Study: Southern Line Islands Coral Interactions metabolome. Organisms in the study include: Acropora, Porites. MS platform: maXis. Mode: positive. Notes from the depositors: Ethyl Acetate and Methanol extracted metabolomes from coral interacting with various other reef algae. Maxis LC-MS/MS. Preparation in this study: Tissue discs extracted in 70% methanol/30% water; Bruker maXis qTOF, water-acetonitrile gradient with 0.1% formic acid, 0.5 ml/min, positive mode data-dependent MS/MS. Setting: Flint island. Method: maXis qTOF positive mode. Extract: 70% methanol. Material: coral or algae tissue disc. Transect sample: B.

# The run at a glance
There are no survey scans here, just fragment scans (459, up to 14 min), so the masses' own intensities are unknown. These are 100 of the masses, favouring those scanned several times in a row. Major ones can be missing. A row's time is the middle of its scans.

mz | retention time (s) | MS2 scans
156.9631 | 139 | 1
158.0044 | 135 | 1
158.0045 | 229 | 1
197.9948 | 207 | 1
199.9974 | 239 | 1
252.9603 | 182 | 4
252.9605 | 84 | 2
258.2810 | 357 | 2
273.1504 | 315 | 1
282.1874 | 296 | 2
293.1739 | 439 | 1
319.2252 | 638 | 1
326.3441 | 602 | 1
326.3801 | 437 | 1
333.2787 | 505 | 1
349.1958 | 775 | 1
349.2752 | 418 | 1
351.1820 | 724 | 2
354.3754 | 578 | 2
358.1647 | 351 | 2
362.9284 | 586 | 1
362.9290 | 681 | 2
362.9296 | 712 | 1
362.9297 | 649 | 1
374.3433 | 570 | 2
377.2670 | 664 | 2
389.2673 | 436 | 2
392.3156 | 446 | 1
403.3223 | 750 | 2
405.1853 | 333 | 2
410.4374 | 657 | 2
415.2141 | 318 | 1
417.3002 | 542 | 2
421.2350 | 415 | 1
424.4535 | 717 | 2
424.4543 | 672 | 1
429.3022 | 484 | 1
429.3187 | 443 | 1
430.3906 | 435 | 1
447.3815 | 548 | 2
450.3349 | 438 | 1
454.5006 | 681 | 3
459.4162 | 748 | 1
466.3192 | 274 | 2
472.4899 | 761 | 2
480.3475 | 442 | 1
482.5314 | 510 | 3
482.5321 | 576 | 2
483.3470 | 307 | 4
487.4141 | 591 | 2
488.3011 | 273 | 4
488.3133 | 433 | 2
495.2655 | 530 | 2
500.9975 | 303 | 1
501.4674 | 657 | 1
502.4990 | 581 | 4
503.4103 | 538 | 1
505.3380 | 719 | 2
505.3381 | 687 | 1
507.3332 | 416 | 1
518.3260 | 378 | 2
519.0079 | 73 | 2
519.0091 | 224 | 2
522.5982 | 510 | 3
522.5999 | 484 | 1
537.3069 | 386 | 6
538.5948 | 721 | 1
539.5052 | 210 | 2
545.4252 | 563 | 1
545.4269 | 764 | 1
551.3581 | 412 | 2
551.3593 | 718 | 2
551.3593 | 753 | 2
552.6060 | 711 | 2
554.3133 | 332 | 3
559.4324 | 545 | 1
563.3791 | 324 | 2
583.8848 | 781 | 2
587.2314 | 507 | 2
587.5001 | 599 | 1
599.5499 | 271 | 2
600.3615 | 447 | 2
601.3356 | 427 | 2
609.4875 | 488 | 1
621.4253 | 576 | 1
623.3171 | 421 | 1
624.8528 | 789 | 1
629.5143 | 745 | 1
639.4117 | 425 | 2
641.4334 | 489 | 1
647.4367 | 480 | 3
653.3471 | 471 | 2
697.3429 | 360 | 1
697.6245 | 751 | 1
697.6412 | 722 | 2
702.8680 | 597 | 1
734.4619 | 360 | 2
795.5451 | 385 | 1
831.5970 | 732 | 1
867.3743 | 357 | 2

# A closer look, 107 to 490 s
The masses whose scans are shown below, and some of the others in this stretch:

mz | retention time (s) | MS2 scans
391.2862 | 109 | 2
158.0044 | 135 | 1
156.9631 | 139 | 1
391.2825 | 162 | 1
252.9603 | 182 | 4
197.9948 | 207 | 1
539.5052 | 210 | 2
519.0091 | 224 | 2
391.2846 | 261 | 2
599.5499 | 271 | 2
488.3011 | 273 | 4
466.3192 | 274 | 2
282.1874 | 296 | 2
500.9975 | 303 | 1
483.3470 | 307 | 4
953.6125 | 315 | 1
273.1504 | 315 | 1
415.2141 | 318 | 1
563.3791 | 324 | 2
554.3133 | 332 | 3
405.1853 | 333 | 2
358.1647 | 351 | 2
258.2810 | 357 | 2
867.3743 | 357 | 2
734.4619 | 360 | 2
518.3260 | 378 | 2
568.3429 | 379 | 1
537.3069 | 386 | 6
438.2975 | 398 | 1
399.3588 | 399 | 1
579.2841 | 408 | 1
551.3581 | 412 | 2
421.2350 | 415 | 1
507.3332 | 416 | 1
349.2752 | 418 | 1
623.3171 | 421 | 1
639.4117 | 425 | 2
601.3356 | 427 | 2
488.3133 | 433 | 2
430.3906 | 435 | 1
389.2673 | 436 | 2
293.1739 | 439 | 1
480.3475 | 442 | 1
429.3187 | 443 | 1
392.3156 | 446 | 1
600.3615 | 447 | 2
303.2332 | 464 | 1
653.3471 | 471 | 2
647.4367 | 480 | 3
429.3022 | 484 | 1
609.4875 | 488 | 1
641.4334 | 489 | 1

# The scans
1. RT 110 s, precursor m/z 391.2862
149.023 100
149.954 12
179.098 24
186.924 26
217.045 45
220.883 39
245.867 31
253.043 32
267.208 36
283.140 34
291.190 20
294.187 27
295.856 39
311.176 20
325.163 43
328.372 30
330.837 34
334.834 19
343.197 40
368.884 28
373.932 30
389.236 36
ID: Ion formula probably C24H39O4+. This scan alone may not settle the call. Some main peaks are unassigned, so the spectrum may be mixed.

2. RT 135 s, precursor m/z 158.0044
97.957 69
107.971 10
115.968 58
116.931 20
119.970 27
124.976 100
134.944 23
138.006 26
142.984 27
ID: Reads as inorganic or metal-containing ion. This scan alone may not settle the call. Estimated probability 0.69.

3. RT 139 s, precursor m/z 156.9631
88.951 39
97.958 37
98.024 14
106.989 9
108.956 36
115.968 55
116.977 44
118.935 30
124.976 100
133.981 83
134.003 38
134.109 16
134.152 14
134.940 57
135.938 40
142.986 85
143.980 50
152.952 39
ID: Reads as inorganic or metal-containing ion. Estimated probability 0.80.

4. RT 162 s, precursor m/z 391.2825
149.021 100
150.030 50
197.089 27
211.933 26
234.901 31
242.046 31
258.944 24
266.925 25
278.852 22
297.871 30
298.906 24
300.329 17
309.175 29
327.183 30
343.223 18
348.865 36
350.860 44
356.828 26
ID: Ion formula probably C24H39O4+. This scan alone may not settle the call. Some main peaks are unassigned, so the spectrum may be mixed.

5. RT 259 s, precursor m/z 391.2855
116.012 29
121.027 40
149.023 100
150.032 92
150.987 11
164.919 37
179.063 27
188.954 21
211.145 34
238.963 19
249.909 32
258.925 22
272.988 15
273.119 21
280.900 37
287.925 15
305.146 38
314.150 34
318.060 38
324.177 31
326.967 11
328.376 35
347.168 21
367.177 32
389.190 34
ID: Ion formula probably C24H39O4+. Some main peaks are unassigned, so the spectrum may be mixed.

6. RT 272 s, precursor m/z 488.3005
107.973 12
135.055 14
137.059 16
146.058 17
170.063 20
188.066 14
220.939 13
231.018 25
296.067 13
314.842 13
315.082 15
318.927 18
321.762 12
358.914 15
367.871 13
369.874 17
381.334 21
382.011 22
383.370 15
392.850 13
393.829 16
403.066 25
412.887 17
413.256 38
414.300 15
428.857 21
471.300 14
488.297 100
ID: Ion formula probably C26H43NNaO6+. Another ion of the same compound would help confirm this. Some main peaks are unassigned, so the spectrum may be mixed.

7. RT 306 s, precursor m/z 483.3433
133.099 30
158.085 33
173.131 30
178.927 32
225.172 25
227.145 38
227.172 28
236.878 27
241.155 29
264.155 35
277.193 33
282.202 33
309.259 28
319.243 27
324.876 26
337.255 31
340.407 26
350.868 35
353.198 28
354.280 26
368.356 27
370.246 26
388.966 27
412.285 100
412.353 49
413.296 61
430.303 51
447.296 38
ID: Tentatively glycocholic acid, CC(CCC(=O)NCC(=O)O)C1CCC2C3C(O)CC4CC(O)CCC4(C)C3CC(O)C12C or a related isomer (C26H43NO6, [M+NH4]+). Estimated probability 0.57.
Annotated peaks: m/z 133.099 C5H13N2O2+ | m/z 173.131 C13H17+ | m/z 227.145 C16H19O+ | m/z 241.155 C12H21N2O3+ | m/z 277.193 C16H25N2O2+ | m/z 309.259 C23H33+ | m/z 319.243 C24H31+ | m/z 353.198 C19H29O6+ | m/z 354.280 C24H36NO+ | m/z 368.356 C23H46NO2+ | m/z 412.285 C26H38NO3+ | m/z 413.296 C22H41N2O5+
Possible structures for C26H43NO6 [M+NH4]+ (probability): glycohyocholic acid, CC(CCC(=O)NCC(=O)O)C1CCC2C3C(O)C(O)C4CC(O)CCC4(C)C3CCC12C 0.05 | CC(CCC(=O)NCC(=O)O)C1CCC2C3CC(O)C4CC(O)CCC4(C)C3CC(O)C12C 0.05 | glycocholic acid, CC(CCC(=O)NCC(=O)O)C1CCC2C3C(O)CC4CC(O)CCC4(C)C3CC(O)C12C 0.05 | other 0.85

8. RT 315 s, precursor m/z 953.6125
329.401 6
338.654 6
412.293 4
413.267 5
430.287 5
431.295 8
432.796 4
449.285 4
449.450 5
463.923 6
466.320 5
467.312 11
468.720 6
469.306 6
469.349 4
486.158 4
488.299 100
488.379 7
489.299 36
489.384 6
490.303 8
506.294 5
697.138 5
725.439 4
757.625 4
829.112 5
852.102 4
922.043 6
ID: Ion formula probably C52H86N2NaO12+. Estimated probability 0.81.
Annotated peaks: m/z 449.450 C29H57N2O+ | m/z 466.320 C26H44NO6+

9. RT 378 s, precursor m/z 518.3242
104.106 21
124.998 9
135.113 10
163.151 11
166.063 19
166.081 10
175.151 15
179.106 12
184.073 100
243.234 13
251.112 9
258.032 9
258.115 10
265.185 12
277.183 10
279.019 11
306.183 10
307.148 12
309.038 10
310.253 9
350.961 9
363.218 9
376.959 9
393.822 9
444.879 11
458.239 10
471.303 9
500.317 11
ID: A weak lead: LPC 18:3, C26H48NO7P, [M+H]+. Estimated probability 0.57.
Annotated peaks: m/z 104.106 C5H14NO+ | m/z 124.998 C2H6O4P+ | m/z 179.106 C11H15O2+ | m/z 184.073 C5H15NO4P+ | m/z 243.234 C15H31O2+ | m/z 258.115 C15H16NO3+ | m/z 306.183 C14H29NO4P+ | m/z 310.253 C15H37NO3P+ | m/z 500.317 C26H47NO6P+

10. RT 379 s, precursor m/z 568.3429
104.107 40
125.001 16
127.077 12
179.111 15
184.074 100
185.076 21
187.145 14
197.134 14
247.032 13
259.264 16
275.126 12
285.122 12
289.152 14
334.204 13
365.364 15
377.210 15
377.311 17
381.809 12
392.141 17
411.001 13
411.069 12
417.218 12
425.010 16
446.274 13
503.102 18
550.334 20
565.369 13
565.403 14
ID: A weak lead: LPC 22:6, C30H50NO7P, [M+H]+. Estimated probability 0.57.
Annotated peaks: m/z 104.107 C5H14NO+ | m/z 125.001 C2H6O4P+ | m/z 127.077 C7H11O2+ | m/z 197.134 C15H17+ | m/z 259.264 C16H35O2+ | m/z 285.122 C14H22O4P+ | m/z 377.210 C18H34O6P+ | m/z 446.274 C29H36NO3+ | m/z 550.334 C30H49NO6P+

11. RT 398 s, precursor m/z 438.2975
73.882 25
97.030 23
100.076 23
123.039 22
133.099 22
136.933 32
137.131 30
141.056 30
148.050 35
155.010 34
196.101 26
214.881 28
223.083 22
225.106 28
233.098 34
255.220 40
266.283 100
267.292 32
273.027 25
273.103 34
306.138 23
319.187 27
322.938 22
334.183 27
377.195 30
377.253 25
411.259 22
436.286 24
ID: Ion formula probably C21H45NO6P+. This scan alone may not settle the call.

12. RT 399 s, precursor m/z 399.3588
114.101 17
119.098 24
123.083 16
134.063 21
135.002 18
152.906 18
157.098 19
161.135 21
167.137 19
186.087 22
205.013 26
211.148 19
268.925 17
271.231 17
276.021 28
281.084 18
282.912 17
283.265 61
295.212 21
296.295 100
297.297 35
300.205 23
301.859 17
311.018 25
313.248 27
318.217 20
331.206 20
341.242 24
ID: Ion formula probably C23H47N2O3+. Some main peaks are unassigned, so the spectrum may be mixed.

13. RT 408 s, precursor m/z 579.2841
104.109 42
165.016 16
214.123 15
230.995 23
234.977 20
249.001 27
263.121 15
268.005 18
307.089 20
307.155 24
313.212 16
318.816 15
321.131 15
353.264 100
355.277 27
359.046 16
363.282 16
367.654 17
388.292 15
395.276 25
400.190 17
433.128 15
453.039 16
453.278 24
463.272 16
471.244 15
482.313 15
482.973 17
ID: A weak lead: SQMG 16:0, C25H48O11S, [M+Na]+. This scan alone may not settle the call. Estimated probability 0.66.
Annotated peaks: m/z 234.977 C3H7O10S+ | m/z 321.131 C12H26NaO6S+ | m/z 453.278 C23H42NaO7+

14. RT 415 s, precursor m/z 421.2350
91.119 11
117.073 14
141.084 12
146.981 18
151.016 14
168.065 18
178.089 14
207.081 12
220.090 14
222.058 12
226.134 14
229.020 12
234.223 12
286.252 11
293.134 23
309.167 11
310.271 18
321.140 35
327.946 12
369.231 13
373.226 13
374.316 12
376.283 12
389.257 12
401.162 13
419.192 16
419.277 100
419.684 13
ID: Ion formula probably C18H39NaO7P+. Some main peaks are unassigned, so the spectrum may be mixed.

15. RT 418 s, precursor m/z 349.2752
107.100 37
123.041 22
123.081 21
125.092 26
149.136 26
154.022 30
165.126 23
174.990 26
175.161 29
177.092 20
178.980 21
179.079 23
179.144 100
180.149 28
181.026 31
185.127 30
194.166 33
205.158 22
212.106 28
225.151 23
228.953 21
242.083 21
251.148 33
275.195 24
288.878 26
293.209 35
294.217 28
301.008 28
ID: Ion formula probably C22H37O3+. Some main peaks are unassigned, so the spectrum may be mixed.

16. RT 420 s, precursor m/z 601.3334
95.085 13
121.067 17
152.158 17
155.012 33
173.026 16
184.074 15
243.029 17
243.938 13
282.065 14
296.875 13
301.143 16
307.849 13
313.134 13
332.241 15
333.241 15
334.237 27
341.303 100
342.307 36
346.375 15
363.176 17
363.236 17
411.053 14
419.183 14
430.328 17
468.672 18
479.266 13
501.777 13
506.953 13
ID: Ion formula probably C27H54O12P+. Estimated probability 0.57.
Annotated peaks: m/z 95.085 C7H11+ | m/z 341.303 C21H41O3+ | m/z 363.176 C13H32O9P+ | m/z 363.236 C18H35O7+

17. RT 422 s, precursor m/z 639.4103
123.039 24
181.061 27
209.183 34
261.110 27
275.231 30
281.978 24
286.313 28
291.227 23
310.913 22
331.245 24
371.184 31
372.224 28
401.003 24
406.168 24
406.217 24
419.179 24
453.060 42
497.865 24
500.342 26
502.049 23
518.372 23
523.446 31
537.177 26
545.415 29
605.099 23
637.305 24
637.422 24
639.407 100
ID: Ion formula probably C33H60NaO10+. Another ion of the same compound would help confirm this. Some main peaks are unassigned, so the spectrum may be mixed.

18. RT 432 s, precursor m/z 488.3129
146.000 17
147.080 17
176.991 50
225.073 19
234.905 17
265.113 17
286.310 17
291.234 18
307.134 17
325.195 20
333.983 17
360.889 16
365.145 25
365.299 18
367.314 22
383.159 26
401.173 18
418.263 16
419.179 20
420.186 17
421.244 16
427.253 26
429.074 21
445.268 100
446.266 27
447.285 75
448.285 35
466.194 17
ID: A weak lead: LPE O-18:1, C23H48NO6P, [M+Na]+. Estimated probability 0.57.
Annotated peaks: m/z 147.080 C10H11O+ | m/z 286.310 C18H40NO+ | m/z 307.134 C13H24O6P+ | m/z 365.299 C21H42NaO3+ | m/z 445.268 C21H43NaO6P+ | m/z 446.266 C20H42NNaO6P+

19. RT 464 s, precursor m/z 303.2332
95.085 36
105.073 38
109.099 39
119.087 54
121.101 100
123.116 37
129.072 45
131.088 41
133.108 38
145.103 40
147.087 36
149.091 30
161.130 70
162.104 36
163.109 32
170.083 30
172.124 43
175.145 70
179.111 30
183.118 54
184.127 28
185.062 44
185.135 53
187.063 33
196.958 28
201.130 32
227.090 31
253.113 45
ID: Ion formula probably C20H31O2+. Some main peaks are unassigned, so the spectrum may be mixed.

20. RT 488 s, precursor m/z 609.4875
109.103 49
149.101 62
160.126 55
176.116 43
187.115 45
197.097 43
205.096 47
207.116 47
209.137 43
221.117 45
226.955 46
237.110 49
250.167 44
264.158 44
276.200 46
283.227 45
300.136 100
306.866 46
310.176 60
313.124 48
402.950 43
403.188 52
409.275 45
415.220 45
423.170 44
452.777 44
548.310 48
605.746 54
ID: Ion formula probably C40H65O4+. Some main peaks are unassigned, so the spectrum may be mixed.

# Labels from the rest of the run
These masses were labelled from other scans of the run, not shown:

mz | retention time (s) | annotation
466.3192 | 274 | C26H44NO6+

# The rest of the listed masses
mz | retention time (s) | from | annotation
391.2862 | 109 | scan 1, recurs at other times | tentatively C24H39O4+ (the spectrum may be mixed) (perhaps background, or a peak's tail)
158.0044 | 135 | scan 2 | probably an inorganic or metal-containing ion
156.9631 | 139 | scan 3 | probably an inorganic or metal-containing ion
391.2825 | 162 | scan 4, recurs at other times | tentatively C24H39O4+ (the spectrum may be mixed) (perhaps background, or a peak's tail)
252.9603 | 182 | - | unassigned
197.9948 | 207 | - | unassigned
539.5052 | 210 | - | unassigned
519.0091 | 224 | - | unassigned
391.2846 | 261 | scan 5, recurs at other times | tentatively C24H39O4+ (the spectrum may be mixed) (perhaps background, or a peak's tail)
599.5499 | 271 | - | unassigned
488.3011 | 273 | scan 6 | tentatively C26H43NNaO6+ (the spectrum may be mixed)
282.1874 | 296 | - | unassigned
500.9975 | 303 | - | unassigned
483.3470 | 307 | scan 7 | tentatively glycocholic acid or an isomer, C26H43NO6 [M+NH4]+
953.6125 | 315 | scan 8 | tentatively C52H86N2NaO12+
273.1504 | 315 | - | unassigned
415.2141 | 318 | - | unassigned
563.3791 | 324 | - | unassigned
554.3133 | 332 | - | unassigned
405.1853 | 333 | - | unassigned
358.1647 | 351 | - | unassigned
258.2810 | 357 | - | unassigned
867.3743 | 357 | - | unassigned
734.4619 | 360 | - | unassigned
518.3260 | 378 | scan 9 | tentatively LPC 18:3, C26H48NO7P [M+H]+
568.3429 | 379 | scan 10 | tentatively LPC 22:6, C30H50NO7P [M+H]+
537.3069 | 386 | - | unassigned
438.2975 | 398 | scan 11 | tentatively C21H45NO6P+
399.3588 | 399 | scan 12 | tentatively C23H47N2O3+ (the spectrum may be mixed)
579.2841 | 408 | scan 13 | tentatively SQMG 16:0, C25H48O11S [M+Na]+
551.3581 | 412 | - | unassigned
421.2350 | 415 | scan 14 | tentatively C18H39NaO7P+ (the spectrum may be mixed)
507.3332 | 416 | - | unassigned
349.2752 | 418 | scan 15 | tentatively C22H37O3+ (the spectrum may be mixed)
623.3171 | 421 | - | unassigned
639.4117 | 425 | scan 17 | tentatively C33H60NaO10+ (the spectrum may be mixed)
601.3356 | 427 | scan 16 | tentatively C27H54O12P+
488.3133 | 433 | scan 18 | tentatively LPE O-18:1, C23H48NO6P [M+Na]+
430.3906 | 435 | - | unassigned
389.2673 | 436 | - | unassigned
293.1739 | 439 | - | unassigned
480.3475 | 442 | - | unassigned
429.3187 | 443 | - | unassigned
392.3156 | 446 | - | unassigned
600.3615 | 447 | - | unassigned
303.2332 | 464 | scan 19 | tentatively C20H31O2+ (the spectrum may be mixed)
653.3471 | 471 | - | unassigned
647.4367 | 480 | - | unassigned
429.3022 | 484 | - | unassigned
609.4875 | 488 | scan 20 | tentatively C40H65O4+ (the spectrum may be mixed)
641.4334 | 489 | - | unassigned